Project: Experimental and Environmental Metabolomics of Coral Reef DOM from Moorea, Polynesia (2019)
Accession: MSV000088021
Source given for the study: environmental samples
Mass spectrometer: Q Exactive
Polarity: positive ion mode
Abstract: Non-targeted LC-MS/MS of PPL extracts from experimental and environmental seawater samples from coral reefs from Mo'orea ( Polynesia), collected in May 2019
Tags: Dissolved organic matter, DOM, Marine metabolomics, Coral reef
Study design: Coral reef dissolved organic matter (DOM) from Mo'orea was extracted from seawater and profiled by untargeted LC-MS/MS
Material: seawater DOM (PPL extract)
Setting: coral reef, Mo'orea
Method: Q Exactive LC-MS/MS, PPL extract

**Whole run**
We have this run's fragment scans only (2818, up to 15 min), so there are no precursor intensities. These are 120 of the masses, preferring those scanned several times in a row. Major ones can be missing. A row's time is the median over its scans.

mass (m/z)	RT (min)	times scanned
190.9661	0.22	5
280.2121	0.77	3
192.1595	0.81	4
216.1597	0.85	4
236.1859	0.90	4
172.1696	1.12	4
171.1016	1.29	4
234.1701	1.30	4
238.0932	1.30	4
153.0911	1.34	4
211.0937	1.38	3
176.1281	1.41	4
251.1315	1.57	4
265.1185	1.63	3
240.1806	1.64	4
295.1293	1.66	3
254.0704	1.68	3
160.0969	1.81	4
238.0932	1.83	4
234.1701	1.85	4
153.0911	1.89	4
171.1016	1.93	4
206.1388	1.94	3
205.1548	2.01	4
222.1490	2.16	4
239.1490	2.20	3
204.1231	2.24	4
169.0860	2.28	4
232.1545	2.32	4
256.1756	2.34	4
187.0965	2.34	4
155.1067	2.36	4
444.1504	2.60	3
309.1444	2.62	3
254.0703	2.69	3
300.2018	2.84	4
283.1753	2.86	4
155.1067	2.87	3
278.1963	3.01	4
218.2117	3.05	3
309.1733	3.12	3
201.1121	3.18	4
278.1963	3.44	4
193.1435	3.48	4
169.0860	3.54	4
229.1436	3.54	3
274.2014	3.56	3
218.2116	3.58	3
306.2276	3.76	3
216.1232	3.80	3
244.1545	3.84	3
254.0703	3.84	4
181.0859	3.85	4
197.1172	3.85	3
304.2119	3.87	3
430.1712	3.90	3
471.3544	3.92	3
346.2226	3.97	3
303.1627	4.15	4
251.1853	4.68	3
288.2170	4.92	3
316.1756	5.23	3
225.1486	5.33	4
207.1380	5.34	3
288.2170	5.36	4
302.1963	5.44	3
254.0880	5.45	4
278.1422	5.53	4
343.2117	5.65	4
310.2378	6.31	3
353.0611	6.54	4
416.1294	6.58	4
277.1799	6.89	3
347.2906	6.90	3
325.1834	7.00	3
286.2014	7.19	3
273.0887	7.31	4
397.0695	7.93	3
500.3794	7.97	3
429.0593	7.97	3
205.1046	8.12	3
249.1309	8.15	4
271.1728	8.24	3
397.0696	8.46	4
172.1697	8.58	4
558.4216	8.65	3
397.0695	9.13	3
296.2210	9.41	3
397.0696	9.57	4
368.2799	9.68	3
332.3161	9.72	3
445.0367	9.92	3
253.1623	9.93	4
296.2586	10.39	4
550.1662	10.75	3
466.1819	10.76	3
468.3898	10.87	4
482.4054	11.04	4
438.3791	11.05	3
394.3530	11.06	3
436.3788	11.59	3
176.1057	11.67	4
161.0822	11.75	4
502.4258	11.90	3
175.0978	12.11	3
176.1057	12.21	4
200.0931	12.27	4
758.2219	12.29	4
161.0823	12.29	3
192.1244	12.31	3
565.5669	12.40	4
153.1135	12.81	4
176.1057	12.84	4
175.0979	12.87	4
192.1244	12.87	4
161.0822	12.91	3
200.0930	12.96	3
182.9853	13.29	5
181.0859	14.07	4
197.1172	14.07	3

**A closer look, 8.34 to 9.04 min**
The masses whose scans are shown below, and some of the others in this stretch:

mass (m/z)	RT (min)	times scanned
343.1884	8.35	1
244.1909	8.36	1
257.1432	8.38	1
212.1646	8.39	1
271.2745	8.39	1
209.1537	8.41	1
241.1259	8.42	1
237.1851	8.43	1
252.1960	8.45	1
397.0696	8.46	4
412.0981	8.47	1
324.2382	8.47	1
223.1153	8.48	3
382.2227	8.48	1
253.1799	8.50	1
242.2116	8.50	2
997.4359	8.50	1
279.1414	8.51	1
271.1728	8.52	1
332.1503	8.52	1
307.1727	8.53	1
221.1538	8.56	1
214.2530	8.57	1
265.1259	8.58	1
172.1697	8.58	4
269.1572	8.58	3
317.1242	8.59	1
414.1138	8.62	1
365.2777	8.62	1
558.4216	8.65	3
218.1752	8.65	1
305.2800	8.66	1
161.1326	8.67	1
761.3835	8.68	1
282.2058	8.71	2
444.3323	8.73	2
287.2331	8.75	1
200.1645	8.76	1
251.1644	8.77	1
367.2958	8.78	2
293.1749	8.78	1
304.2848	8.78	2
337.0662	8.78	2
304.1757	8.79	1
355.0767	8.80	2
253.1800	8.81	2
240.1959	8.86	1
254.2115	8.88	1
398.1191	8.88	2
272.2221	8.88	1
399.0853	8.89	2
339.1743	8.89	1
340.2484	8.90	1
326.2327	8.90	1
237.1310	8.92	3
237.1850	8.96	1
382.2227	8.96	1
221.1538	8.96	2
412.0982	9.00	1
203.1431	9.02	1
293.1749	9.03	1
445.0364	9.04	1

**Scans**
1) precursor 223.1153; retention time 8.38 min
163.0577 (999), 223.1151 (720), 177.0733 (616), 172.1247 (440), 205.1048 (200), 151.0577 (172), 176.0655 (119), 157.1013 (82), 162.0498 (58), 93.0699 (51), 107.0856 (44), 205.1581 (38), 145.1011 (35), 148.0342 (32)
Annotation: The ion is C13H19OS+.
Assigned peaks:
- 223.1151: precursor
- 205.1048: C13H17S+ loss of H2O
- 177.0733: C11H13S+ loss of C2H6O
- 176.0655: C11H12S+•
- 172.1247: C13H16+•
- 163.0577: C10H11S+ loss of C3H8O
- 157.1013: C12H13+
- 151.0577: C9H11S+ loss of C4H8O
- 107.0856: C8H11+
- 93.0699: C7H9+

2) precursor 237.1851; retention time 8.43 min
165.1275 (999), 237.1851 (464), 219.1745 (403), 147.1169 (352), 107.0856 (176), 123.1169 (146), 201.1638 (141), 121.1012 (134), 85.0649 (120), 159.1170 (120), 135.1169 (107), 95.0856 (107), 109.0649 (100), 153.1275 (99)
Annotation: The ion is C15H25O2+.
Assigned peaks:
- 237.1851: precursor
- 219.1745: C15H23O+ loss of H2O
- 201.1638: C15H21+ loss of 2 H2O
- 165.1275: C11H17O+ loss of C4H8O
- 159.1170: C12H15+
- 153.1275: C10H17O+ loss of C5H8O
- 147.1169: C11H15+ loss of C4H10O2
- 135.1169: C10H15+
- 123.1169: C9H15+
- 109.0649: C7H9O+
- 107.0856: C8H11+
- 95.0856: C7H11+
- 85.0649: C5H9O+

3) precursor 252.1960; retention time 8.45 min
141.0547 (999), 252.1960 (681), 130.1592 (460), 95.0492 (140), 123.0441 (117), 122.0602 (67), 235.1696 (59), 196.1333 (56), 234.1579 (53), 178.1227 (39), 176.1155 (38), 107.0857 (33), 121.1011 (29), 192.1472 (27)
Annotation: Ion formula probably C15H26NO2+.

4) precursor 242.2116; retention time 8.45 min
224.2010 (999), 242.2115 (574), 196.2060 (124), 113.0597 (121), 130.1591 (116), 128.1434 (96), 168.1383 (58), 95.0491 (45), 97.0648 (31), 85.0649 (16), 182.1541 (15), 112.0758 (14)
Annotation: Likely formula C14H27NO2 ([M+H]+, ion C14H28NO2+).
Assigned peaks:
- 242.2115: precursor
- 224.2010: C14H26NO+ loss of H2O
- 196.2060: C13H26N+ loss of CH2O2
- 168.1383: C10H18NO+ loss of C4H10O
- 130.1591: C8H20N+
- 128.1434: C8H18N+
- 113.0597: C6H9O2+
- 95.0491: C6H7O+

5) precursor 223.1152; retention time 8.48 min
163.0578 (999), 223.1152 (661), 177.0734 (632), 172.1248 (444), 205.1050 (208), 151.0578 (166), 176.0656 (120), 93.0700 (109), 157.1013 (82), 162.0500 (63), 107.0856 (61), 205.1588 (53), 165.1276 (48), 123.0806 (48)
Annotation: The ion is C13H19OS+.
Assigned peaks:
- 223.1152: precursor
- 205.1050: C13H17S+ loss of H2O
- 177.0734: C11H13S+ loss of C2H6O
- 176.0656: C11H12S+•
- 172.1248: C13H16+•
- 165.1276: C11H17O+ loss of C2H2S
- 163.0578: C10H11S+ loss of C3H8O
- 157.1013: C12H13+
- 151.0578: C9H11S+ loss of C4H8O
- 107.0856: C8H11+
- 93.0700: C7H9+

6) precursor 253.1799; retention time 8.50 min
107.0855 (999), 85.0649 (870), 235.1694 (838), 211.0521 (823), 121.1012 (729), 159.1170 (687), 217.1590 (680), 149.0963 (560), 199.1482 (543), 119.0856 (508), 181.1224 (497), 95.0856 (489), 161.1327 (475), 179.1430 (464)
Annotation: Likely formula C15H24O3 ([M+H]+, ion C15H25O3+).
Assigned peaks:
- 235.1694: C15H23O2+ loss of H2O
- 217.1590: C15H21O+ loss of 2 H2O
- 199.1482: C15H19+ loss of 3 H2O
- 181.1224: C11H17O2+ loss of C4H8O
- 179.1430: C12H19O+ loss of C3H6O2
- 161.1327: C12H17+ loss of C3H8O3
- 159.1170: C12H15+
- 149.0963: C10H13O+
- 119.0856: C9H11+
- 107.0855: C8H11+
- 95.0856: C7H11+
- 85.0649: C5H9O+

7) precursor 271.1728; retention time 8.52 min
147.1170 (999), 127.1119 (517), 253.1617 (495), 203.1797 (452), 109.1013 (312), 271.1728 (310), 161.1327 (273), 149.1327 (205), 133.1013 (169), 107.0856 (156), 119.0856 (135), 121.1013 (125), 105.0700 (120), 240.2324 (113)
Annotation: The ion is C15H27O2S+.
Assigned peaks:
- 271.1728: precursor
- 253.1617: C15H25OS+ loss of H2O
- 203.1797: C15H23+
- 161.1327: C12H17+
- 149.1327: C11H17+
- 147.1170: C11H15+
- 133.1013: C10H13+
- 127.1119: C8H15O+
- 119.0856: C9H11+
- 109.1013: C8H13+
- 107.0856: C8H11+
- 105.0700: C8H9+

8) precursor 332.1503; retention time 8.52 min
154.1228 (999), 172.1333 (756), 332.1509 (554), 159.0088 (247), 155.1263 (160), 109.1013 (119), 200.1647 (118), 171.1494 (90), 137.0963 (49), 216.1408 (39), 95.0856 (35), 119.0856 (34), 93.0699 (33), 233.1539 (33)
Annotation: Small ions: 171.1494 C9H19N2O+, 154.1228 C9H16NO+, 109.1013 C8H13+.

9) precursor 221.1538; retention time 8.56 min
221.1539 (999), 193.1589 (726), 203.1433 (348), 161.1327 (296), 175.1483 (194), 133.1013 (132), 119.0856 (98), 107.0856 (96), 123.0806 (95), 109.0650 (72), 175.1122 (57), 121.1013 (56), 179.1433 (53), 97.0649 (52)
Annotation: The ion is C14H21O2+.
Assigned peaks:
- 221.1539: precursor
- 203.1433: C14H19O+ loss of H2O
- 193.1589: C13H21O+ loss of CO
- 179.1433: C12H19O+ loss of C2H2O
- 175.1483: C13H19+ loss of CH2O2
- 175.1122: C12H15O+ loss of C2H6O
- 161.1327: C12H17+ loss of C2H4O2
- 133.1013: C10H13+ loss of C4H8O2
- 119.0856: C9H11+
- 109.0650: C7H9O+
- 107.0856: C8H11+
- 97.0649: C6H9O+

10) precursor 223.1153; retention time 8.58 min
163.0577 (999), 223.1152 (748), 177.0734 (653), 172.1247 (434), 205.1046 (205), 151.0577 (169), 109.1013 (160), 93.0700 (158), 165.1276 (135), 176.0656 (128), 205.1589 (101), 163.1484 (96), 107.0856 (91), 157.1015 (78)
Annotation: The ion is C13H19OS+.
Assigned peaks:
- 223.1152: precursor
- 205.1046: C13H17S+ loss of H2O
- 177.0734: C11H13S+ loss of C2H6O
- 176.0656: C11H12S+•
- 172.1247: C13H16+•
- 165.1276: C11H17O+ loss of C2H2S
- 163.1484: C12H19+ loss of COS
- 163.0577: C10H11S+ loss of C3H8O
- 157.1015: C12H13+
- 151.0577: C9H11S+ loss of C4H8O
- 109.1013: C8H13+
- 107.0856: C8H11+
- 93.0700: C7H9+

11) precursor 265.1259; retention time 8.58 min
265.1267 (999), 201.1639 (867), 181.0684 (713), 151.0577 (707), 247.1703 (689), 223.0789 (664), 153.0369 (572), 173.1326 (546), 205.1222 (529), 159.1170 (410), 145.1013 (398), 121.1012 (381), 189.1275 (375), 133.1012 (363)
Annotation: Ion formula probably C15H21O2S+.
Assigned peaks:
- 265.1267: precursor
- 223.0789: C12H15O2S+ loss of C3H6
- 205.1222: C13H17O2+ loss of C2H4S
- 201.1639: C15H21+ loss of O2S
- 189.1275: C13H17O+ loss of C2H4OS
- 181.0684: C10H13OS+ loss of C5H8O
- 173.1326: C13H17+ loss of C2H4O2S
- 159.1170: C12H15+
- 153.0369: C8H9OS+
- 151.0577: C9H11S+
- 145.1013: C11H13+
- 133.1012: C10H13+

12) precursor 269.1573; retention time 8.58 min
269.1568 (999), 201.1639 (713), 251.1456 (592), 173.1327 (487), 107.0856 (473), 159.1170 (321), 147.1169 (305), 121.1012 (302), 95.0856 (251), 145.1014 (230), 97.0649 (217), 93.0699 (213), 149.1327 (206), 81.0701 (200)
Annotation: Ion formula probably C15H25O2S+.
Assigned peaks:
- 269.1568: precursor
- 251.1456: C15H23OS+ loss of H2O
- 201.1639: C15H21+
- 173.1327: C13H17+
- 159.1170: C12H15+
- 149.1327: C11H17+
- 147.1169: C11H15+
- 145.1014: C11H13+
- 107.0856: C8H11+
- 97.0649: C6H9O+
- 95.0856: C7H11+
- 93.0699: C7H9+
- 81.0701: C6H9+

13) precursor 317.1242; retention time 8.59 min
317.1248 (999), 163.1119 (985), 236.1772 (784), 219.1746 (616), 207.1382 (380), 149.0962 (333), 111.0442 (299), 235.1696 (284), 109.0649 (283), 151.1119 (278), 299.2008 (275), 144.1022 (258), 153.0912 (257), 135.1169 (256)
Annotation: Small ions: 153.0912 C9H13O2+, 151.1119 C10H15O+, 149.0962 C10H13O+, 144.1022 C7H14NO2+, 135.1169 C10H15+, 111.0442 C6H7O2+, 109.0649 C7H9O+.

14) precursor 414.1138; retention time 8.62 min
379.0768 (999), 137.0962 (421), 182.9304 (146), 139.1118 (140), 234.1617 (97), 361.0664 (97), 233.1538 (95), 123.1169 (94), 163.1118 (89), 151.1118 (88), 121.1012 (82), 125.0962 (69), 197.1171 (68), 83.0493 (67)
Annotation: Ranked ion formulas (unconfirmed): C12H26NNaO11P+ 0.19. Losses from the precursor: H2O + NH3 to 379.0768. Small ions: 163.1118 C11H15O+, 151.1118 C10H15O+, 139.1118 C9H15O+, 137.0962 C9H13O+, 125.0962 C8H13O+, 123.1169 C9H15+, 83.0493 C5H7O+.

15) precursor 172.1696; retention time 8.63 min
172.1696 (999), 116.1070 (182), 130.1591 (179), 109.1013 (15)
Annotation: Likely formula C10H21NO ([M+H]+, ion C10H22NO+).
Assigned peaks:
- 172.1696: precursor
- 130.1591: C8H20N+ loss of C2H2O
- 116.1070: C6H14NO+ loss of C4H8
- 109.1013: C8H13+
Structure candidates for C10H21NO [M+H]+, most likely first:
- 17% N,N-Dibutylacetamide, CCCCN(CCCC)C(C)=O
- 83% other

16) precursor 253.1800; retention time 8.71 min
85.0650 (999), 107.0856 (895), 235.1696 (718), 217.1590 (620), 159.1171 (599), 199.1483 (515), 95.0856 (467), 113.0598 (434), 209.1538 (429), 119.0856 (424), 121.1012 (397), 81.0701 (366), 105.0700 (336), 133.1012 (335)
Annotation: Likely formula C15H24O3 ([M+H]+, ion C15H25O3+).
Assigned peaks:
- 235.1696: C15H23O2+ loss of H2O
- 217.1590: C15H21O+ loss of 2 H2O
- 209.1538: C13H21O2+ loss of C2H4O
- 199.1483: C15H19+ loss of 3 H2O
- 159.1171: C12H15+
- 133.1012: C10H13+
- 119.0856: C9H11+
- 113.0598: C6H9O2+
- 107.0856: C8H11+
- 105.0700: C8H9+
- 95.0856: C7H11+
- 85.0650: C5H9O+
- 81.0701: C6H9+

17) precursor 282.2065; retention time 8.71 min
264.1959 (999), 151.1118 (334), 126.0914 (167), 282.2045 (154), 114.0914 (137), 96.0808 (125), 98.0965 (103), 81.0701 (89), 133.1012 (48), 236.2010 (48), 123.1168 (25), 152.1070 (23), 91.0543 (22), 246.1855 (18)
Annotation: The ion is C16H28NO3+.
Assigned peaks:
- 282.2045: precursor
- 264.1959: C16H26NO2+ loss of H2O
- 236.2010: C15H26NO+ loss of CH2O2
- 151.1118: C10H15O+
- 133.1012: C10H13+
- 126.0914: C7H12NO+
- 114.0914: C6H12NO+
- 98.0965: C6H12N+
- 96.0808: C6H10N+
- 81.0701: C6H9+

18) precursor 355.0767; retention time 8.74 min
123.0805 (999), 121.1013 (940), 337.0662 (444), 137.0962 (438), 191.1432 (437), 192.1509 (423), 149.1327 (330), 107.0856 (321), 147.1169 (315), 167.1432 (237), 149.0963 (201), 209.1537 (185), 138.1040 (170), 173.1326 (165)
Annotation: Ranked ion formulas (unconfirmed): C17H20ClO4S+ 0.42. Losses from the precursor: H2O to 337.0662. Small ions: 149.1327 C11H17+, 149.0963 C10H13O+, 147.1169 C11H15+, 137.0962 C9H13O+, 107.0856 C8H11+.

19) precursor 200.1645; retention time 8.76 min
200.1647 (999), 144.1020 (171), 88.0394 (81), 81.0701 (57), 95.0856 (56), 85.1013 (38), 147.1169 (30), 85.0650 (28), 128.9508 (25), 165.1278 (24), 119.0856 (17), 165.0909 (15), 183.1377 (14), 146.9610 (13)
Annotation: The ion is C11H22NO2+.
Assigned peaks:
- 200.1647: precursor
- 183.1377: C11H19O2+ loss of NH3
- 165.1278: C11H17O+ loss of H2O + NH3
- 147.1169: C11H15+ loss of 2 H2O + NH3
- 144.1020: C7H14NO2+ loss of C4H8
- 119.0856: C9H11+
- 95.0856: C7H11+
- 88.0394: C3H6NO2+
- 85.1013: C6H13+
- 85.0650: C5H9O+
- 81.0701: C6H9+

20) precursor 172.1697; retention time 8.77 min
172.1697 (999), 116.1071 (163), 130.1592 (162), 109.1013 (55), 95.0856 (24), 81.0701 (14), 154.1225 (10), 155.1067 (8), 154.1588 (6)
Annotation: Likely formula C10H21NO ([M+H]+, ion C10H22NO+).
Assigned peaks:
- 172.1697: precursor
- 130.1592: C8H20N+ loss of C2H2O
- 116.1071: C6H14NO+ loss of C4H8
- 109.1013: C8H13+
- 95.0856: C7H11+
- 81.0701: C6H9+
Structure candidates for C10H21NO [M+H]+, most likely first:
- 14% N,N-Dibutylacetamide, CCCCN(CCCC)C(C)=O
- 86% other

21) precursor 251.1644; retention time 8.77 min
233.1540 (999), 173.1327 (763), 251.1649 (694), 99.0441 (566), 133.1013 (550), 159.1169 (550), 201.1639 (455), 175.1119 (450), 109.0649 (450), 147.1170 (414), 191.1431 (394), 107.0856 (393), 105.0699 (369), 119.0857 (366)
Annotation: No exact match. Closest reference: Walleminone, C=C1CC(O)C(O)C(C)C(=O)CC2C1CC2(C)C ([M+H-H2O]+ 235.1693), shifted by +15.9949 (+O). Ion formula C15H23O3+. The link is tentative.
Assigned peaks:
- 251.1649: precursor
- 233.1540: C15H21O2+ loss of H2O
- 191.1431: C13H19O+ loss of C2H4O2
- 175.1119: C12H15O+ loss of C3H8O2
- 173.1327: C13H17+ loss of C2H6O3
- 159.1169: C12H15+ loss of C3H8O3
- 147.1170: C11H15+
- 133.1013: C10H13+
- 119.0857: C9H11+
- 109.0649: C7H9O+
- 107.0856: C8H11+
- 105.0699: C8H9+
- 99.0441: C5H7O2+

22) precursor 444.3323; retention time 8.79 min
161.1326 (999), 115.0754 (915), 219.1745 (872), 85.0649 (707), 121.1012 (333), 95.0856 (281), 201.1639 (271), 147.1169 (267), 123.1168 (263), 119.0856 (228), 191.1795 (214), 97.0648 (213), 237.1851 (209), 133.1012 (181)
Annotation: Likely formula C24H42O6 ([M+NH4]+, ion C24H46NO6+).
Assigned peaks:
- 237.1851: C15H25O2+
- 219.1745: C15H23O+
- 201.1639: C15H21+
- 191.1795: C14H23+
- 161.1326: C12H17+
- 147.1169: C11H15+
- 133.1012: C10H13+
- 123.1168: C9H15+
- 119.0856: C9H11+
- 115.0754: C6H11O2+
- 97.0648: C6H9O+
- 95.0856: C7H11+
- 85.0649: C5H9O+

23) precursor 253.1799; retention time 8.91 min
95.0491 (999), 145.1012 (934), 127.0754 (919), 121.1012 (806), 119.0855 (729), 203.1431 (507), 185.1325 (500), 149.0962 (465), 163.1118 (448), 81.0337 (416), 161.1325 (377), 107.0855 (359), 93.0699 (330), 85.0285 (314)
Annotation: Level 3: related to the [M+H-H2O]+ ion of Dihydroartemisinin, CC1CCC2C(C)C(O)OC3OC4(C)CCC1C32OO4, with +H2 -O (-13.9793 Da). That gives C15H25O3+. Treat the relationship as a lead only.
Assigned peaks:
- 203.1431: C14H19O+
- 185.1325: C14H17+
- 163.1118: C11H15O+ loss of C4H10O2
- 161.1325: C12H17+ loss of C3H8O3
- 149.0962: C10H13O+
- 119.0855: C9H11+
- 107.0855: C8H11+
- 95.0491: C6H7O+
- 93.0699: C7H9+

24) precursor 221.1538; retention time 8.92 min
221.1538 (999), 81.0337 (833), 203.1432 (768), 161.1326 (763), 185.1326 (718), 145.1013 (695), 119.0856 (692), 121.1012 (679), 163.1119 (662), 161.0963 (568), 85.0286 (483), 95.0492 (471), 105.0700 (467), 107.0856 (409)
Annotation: The ion is C14H21O2+.
Assigned peaks:
- 221.1538: precursor
- 203.1432: C14H19O+ loss of H2O
- 185.1326: C14H17+ loss of 2 H2O
- 163.1119: C11H15O+ loss of C3H6O
- 161.1326: C12H17+ loss of C2H4O2
- 161.0963: C11H13O+ loss of C3H8O
- 145.1013: C11H13+ loss of C3H8O2
- 119.0856: C9H11+
- 107.0856: C8H11+
- 105.0700: C8H9+
- 95.0492: C6H7O+
- 85.0286: C4H5O2+
- 81.0337: C5H5O+

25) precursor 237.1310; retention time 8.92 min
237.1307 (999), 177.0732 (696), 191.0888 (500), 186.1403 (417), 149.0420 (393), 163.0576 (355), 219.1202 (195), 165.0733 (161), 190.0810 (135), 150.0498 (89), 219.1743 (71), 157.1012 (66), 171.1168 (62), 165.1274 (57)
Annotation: The ion is C14H21OS+.
Assigned peaks:
- 237.1307: precursor
- 219.1202: C14H19S+ loss of H2O
- 191.0888: C12H15S+ loss of C2H6O
- 190.0810: C12H14S+•
- 186.1403: C14H18+•
- 177.0732: C11H13S+ loss of C3H8O
- 171.1168: C13H15+
- 165.1274: C11H17O+ loss of C3H4S
- 165.0733: C10H13S+ loss of C4H8O
- 163.0576: C10H11S+ loss of C4H10O
- 157.1012: C12H13+
- 150.0498: C9H10S+•
- 149.0420: C9H9S+ loss of C5H12O

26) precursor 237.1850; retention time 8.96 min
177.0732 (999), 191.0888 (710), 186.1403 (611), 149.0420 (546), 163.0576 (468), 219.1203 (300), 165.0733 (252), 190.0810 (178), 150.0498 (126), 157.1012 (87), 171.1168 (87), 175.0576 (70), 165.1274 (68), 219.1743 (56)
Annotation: Likely formula C15H24O2 ([M+H]+, ion C15H25O2+). Much of the strong signal is not assigned to this ion.

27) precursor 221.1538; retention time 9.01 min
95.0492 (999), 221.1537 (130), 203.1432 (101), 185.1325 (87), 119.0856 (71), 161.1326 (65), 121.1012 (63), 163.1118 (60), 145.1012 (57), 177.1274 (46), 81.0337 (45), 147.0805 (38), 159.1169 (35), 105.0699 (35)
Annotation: The ion is C14H21O2+.
Assigned peaks:
- 221.1537: precursor
- 203.1432: C14H19O+ loss of H2O
- 185.1325: C14H17+ loss of 2 H2O
- 177.1274: C12H17O+ loss of C2H4O
- 163.1118: C11H15O+ loss of C3H6O
- 161.1326: C12H17+ loss of C2H4O2
- 145.1012: C11H13+ loss of C3H8O2
- 119.0856: C9H11+
- 95.0492: C6H7O+
- 81.0337: C5H5O+

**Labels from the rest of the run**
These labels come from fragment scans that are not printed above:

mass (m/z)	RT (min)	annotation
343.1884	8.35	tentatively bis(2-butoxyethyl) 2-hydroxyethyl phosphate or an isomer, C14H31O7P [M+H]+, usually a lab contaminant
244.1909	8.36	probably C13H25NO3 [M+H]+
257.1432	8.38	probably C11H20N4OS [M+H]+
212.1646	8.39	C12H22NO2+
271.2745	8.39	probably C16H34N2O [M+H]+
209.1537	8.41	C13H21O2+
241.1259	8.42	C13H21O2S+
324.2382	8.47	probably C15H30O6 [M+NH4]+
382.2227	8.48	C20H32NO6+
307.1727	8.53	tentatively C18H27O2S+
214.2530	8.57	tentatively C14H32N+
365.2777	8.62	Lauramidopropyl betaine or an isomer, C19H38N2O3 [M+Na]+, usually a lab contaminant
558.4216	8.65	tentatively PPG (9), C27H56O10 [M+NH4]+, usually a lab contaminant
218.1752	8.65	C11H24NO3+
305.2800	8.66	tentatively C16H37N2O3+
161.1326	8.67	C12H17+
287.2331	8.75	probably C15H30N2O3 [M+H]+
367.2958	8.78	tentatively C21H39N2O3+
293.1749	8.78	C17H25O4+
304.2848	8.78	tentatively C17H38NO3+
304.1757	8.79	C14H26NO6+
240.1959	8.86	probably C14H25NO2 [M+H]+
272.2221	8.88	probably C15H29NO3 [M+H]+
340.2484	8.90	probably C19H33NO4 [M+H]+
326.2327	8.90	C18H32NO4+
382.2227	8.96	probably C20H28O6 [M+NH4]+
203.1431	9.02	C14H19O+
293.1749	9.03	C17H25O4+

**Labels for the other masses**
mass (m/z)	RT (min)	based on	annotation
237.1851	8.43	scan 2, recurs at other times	C15H25O2+ (perhaps background, or a peak's tail)
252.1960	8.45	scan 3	tentatively C15H26NO2+
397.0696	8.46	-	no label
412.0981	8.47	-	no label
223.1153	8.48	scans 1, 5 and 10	C13H19OS+
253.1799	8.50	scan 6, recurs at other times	probably C15H24O3 [M+H]+ (perhaps background, or a peak's tail)
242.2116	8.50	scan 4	probably C14H27NO2 [M+H]+
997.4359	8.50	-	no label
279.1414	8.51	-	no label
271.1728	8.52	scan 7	C15H27O2S+
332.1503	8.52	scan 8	no label
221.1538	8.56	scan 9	C14H21O2+
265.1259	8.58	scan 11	tentatively C15H21O2S+
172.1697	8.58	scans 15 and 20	probably C10H21NO [M+H]+
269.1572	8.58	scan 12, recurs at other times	tentatively C15H25O2S+ (perhaps background, or a peak's tail)
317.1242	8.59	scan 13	no label
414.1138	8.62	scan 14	no label
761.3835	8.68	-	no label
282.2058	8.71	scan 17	C16H28NO3+
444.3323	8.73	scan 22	probably C24H42O6 [M+NH4]+
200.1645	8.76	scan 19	C11H22NO2+
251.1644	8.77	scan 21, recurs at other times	C15H23O3+ (perhaps background, or a peak's tail)
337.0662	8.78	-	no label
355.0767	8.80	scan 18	no label
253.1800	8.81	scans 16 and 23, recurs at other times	probably C15H24O3 [M+H]+ (perhaps background, or a peak's tail)
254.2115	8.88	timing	probably [M+H-H2O]+ of the molecule that gives 272.2221 (C15H29NO3)
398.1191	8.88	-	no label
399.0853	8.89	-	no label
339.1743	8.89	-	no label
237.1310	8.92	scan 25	C14H21OS+
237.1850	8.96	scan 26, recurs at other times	probably C15H24O2 [M+H]+ (the spectrum may be mixed) (perhaps background, or a peak's tail)
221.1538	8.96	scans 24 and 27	C14H21O2+
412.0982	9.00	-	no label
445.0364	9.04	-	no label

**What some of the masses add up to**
- At 8.88 min, 2 masses probably come from one molecule, C15H29NO3: 272.2221 [M+H]+ and 254.2115 [M+H-H2O]+.